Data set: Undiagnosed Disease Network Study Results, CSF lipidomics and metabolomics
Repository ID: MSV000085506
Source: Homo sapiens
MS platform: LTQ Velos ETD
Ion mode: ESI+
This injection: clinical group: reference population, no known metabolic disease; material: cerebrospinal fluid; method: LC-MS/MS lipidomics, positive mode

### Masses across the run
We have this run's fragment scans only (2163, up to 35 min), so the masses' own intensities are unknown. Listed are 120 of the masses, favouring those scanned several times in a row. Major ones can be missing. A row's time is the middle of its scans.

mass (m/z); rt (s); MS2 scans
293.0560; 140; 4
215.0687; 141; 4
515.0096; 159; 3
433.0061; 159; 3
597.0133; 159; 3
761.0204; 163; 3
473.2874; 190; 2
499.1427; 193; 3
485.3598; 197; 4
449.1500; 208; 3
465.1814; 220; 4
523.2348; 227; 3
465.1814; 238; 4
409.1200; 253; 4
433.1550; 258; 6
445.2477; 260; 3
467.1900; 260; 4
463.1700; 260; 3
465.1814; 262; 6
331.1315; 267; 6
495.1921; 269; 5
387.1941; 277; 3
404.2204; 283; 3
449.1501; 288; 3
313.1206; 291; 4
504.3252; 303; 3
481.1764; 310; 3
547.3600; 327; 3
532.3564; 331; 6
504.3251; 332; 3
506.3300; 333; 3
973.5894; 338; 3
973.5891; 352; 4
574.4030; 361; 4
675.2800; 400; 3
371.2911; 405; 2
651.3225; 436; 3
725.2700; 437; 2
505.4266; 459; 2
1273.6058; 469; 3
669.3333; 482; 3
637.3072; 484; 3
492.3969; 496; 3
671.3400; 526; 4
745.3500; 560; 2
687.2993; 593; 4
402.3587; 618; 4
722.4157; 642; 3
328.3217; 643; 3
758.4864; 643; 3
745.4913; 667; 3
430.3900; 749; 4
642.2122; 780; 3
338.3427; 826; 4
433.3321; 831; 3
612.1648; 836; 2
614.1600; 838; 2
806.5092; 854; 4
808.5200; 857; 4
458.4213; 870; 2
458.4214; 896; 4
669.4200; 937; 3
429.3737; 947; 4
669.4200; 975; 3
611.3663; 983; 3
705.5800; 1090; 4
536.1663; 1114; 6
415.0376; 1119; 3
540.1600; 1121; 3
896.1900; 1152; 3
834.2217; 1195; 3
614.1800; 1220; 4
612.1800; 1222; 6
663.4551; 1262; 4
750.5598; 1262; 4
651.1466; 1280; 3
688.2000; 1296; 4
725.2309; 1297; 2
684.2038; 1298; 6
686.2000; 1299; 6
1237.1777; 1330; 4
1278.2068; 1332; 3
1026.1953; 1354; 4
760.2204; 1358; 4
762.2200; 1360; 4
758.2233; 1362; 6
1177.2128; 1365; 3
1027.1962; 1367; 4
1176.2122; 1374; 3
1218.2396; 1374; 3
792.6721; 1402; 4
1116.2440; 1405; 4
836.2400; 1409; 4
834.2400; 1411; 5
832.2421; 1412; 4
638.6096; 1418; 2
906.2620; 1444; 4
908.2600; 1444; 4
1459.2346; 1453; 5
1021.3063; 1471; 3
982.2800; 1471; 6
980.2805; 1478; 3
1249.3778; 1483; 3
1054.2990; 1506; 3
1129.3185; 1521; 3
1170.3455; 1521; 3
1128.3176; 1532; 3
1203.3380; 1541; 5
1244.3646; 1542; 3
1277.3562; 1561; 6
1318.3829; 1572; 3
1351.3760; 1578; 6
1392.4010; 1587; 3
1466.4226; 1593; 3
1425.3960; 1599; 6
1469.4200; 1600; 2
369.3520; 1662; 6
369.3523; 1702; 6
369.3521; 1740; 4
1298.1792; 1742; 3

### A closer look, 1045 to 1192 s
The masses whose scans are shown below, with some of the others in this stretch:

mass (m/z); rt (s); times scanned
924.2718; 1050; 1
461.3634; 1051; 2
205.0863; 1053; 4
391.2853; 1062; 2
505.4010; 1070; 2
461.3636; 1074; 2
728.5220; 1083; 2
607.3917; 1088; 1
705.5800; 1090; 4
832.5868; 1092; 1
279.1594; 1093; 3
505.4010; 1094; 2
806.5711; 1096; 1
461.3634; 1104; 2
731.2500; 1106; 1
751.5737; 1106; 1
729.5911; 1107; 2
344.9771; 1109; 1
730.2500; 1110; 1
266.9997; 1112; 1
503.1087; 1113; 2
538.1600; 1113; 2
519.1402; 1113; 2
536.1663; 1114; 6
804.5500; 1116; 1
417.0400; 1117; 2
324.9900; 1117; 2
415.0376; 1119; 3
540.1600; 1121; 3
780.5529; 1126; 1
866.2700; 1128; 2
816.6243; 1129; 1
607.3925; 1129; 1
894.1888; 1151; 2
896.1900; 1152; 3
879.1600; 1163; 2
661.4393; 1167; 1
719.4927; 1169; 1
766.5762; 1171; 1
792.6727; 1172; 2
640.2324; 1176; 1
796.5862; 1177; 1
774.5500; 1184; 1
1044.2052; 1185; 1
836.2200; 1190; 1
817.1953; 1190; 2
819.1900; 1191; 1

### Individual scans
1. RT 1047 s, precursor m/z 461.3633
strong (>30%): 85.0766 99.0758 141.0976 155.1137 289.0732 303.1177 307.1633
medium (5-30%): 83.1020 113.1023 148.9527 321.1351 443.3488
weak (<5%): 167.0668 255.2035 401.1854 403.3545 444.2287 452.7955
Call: Composition C29H49O4+; not identified further. This scan alone may not settle the call. Much of the strong signal is not assigned to this ion.

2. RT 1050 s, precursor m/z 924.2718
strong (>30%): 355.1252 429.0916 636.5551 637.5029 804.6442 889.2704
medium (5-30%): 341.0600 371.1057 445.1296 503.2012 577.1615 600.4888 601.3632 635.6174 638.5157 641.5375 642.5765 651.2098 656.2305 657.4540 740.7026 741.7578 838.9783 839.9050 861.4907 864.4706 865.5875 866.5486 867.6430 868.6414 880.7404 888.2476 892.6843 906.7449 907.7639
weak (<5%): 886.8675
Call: Likely siloxane background ion. This scan alone may not settle the call.

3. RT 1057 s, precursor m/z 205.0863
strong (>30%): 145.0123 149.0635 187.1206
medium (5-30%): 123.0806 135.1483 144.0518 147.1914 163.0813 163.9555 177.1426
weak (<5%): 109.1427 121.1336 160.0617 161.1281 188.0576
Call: Best ion formula, uncertain: C12H13O3+. This scan alone may not settle the call. Much of the strong signal is not assigned to this ion.

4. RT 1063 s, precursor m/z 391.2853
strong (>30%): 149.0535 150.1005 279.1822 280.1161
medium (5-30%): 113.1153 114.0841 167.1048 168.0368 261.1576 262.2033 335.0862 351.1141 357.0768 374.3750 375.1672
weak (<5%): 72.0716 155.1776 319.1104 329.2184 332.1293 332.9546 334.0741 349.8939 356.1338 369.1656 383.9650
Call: Composition C24H39O4+; not identified further. This scan alone may not settle the call. Much of the strong signal is not assigned to this ion.

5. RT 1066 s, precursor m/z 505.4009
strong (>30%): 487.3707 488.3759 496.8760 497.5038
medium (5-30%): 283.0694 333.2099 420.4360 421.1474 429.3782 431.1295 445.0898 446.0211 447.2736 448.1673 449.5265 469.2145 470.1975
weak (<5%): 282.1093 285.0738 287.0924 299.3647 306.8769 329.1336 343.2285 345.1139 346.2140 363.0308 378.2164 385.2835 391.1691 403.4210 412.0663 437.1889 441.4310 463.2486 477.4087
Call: Best ion formula, uncertain: C30H53N2O4+. This scan alone may not settle the call. Much of the strong signal is not assigned to this ion.

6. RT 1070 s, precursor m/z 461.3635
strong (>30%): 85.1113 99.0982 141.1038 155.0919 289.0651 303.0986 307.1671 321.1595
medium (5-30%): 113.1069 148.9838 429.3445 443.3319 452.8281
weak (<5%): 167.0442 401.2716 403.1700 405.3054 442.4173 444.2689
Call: Best ion formula, uncertain: C29H49O4+. This scan alone may not settle the call. Much of the strong signal is not assigned to this ion.

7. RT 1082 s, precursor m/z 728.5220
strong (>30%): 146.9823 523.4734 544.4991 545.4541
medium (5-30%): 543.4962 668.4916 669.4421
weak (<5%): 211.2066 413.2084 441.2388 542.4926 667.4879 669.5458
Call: Ion C38H76NNaO8P+, likely [M+Na]+ of C38H76NO8P; structure open. Likely class: Glycerophospholipids.
Peak formulas, by exact mass:
- m/z 146.9823 C2H5NaO4P+
- m/z 523.4734 C33H63O4+
- m/z 545.4541 C33H62NaO4+ (loss of C5H14NO4P)

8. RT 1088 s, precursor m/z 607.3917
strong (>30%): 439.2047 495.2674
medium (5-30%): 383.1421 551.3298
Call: Ion C38H56O4P+, likely [M+H]+ of C38H55O4P; structure open. Likely class: Organic phosphoric acids and derivatives.
Possible structures for C38H55O4P [M+H]+ (probability):
- CC(C)(C)c1ccc(OP(=O)(Oc2ccc(C(C)(C)C)cc2C(C)(C)C)Oc2ccc(C(C)(C)C)cc2C(C)(C)C)cc1 (in silico): 16%
- (2-tert-butylphenyl) bis(2,4-ditert-butylphenyl) phosphate, CC(C)(C)c1ccc(OP(=O)(Oc2ccccc2C(C)(C)C)Oc2ccc(C(C)(C)C)cc2C(C)(C)C)c(C(C)(C)C)c1: 4%
- none of these: 80%
Peak formulas, by exact mass:
- m/z 383.1421 C22H24O4P+
- m/z 439.2047 C26H32O4P+ (loss of C12H24)
- m/z 495.2674 C30H40O4P+ (loss of C8H16)
- m/z 551.3298 C34H48O4P+ (loss of C4H8)

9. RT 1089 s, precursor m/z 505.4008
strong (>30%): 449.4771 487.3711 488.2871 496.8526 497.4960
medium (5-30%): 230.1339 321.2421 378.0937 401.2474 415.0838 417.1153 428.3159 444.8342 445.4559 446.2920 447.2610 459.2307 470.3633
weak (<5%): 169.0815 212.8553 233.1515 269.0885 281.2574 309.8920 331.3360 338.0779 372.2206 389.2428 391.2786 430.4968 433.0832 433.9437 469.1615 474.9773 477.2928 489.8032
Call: Best ion formula, uncertain: C30H53N2O4+. This scan alone may not settle the call. Much of the strong signal is not assigned to this ion.

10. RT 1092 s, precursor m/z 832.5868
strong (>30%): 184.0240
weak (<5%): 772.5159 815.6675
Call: A weak lead: PC 40:7, C48H82NO8P, [M+H]+. This scan alone may not settle the call.
Peak formulas, by exact mass:
- m/z 184.0240 C7H6NO5+

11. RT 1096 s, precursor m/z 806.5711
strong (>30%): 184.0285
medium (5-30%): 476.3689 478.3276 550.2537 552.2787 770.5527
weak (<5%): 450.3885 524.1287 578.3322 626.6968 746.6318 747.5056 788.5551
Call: Best ion formula, uncertain: C46H81NO8P+.
Peak formulas, by exact mass:
- m/z 184.0285 C8H9O3P+•
- m/z 770.5527 C46H77NO6P+ (loss of 2 H2O)

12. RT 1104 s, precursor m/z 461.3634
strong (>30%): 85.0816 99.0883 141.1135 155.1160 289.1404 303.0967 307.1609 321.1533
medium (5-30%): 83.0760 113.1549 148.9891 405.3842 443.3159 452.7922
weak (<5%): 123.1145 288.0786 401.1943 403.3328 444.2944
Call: Composition C29H49O4+; not identified further. This scan alone may not settle the call. Much of the strong signal is not assigned to this ion.

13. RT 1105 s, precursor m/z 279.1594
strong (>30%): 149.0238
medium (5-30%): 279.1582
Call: Ion C16H23O4+, likely [M+H]+ of C16H22O4; structure open.
Peak formulas, by exact mass:
- m/z 149.0238 C8H5O3+ (loss of C8H18O)
- m/z 279.1582 precursor

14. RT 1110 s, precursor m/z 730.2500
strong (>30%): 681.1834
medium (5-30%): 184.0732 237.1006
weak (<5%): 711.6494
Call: Candidate ion formulas, none certain: C39H40NO13+ 0.41. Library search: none.

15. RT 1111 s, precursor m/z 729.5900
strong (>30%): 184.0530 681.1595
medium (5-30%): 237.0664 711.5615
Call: Ion C41H82N2O6P+, likely [M+H]+ of C41H81N2O6P; structure open. This scan alone may not settle the call.

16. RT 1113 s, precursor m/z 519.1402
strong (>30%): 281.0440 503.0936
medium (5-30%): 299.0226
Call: Likely siloxane background ion. This scan alone may not settle the call.

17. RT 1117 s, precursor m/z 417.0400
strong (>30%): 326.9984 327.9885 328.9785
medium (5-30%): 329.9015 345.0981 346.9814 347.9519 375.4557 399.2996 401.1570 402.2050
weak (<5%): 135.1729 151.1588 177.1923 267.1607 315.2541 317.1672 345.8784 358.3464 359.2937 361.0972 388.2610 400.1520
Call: Likely inorganic or metal-containing ion. This scan alone may not settle the call.

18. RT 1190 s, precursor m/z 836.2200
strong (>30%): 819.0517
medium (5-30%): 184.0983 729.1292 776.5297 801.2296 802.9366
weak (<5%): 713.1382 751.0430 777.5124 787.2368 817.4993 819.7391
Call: Likely siloxane background ion. This scan alone may not settle the call.

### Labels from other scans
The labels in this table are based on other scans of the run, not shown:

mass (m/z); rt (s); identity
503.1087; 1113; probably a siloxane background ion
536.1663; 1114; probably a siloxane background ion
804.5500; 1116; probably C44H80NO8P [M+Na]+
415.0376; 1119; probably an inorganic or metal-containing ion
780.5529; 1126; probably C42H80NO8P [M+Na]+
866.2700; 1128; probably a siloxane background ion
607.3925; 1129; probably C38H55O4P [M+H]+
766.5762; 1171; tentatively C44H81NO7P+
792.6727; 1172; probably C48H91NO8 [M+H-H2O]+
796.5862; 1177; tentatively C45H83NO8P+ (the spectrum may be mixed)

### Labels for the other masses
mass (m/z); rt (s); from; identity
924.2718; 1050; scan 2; probably a siloxane background ion
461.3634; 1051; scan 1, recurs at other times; probably C29H49O4+ (the spectrum may be mixed) (perhaps background, or a peak's tail)
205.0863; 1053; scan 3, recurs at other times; tentatively C12H13O3+ (the spectrum may be mixed) (perhaps background, or a peak's tail)
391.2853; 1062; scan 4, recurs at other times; probably C24H39O4+ (the spectrum may be mixed) (perhaps background, or a peak's tail)
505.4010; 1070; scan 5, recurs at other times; tentatively C30H53N2O4+ (the spectrum may be mixed) (perhaps background, or a peak's tail)
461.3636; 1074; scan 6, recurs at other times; tentatively C29H49O4+ (the spectrum may be mixed) (perhaps background, or a peak's tail)
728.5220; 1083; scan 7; probably C38H76NO8P [M+Na]+
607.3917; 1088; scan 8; probably C38H55O4P [M+H]+
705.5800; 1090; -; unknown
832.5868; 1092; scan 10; tentatively PC 40:7, C48H82NO8P [M+H]+
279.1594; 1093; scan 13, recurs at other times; probably C16H22O4 [M+H]+ (perhaps background, or a peak's tail)
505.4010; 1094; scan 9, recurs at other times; tentatively C30H53N2O4+ (the spectrum may be mixed) (perhaps background, or a peak's tail)
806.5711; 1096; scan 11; tentatively C46H81NO8P+
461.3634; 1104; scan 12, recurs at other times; probably C29H49O4+ (the spectrum may be mixed) (perhaps background, or a peak's tail)
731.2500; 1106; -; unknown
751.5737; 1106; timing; probably [M+Na]+ of the molecule that gives 729.5911 (C41H81N2O6P)
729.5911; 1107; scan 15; probably C41H81N2O6P [M+H]+
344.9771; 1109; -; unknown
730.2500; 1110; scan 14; unknown
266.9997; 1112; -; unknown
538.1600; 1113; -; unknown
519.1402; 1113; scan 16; probably a siloxane background ion
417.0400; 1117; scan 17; probably an inorganic or metal-containing ion
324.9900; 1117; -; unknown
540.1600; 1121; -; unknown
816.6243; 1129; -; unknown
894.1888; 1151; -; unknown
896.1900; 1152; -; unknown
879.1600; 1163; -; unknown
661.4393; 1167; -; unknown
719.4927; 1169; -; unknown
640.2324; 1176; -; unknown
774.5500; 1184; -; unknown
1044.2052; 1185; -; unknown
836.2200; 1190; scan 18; probably a siloxane background ion
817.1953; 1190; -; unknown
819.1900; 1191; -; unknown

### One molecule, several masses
- At 1107 s, 2 masses probably come from one molecule, C41H81N2O6P: 729.5911 [M+H]+ and 751.5737 [M+Na]+.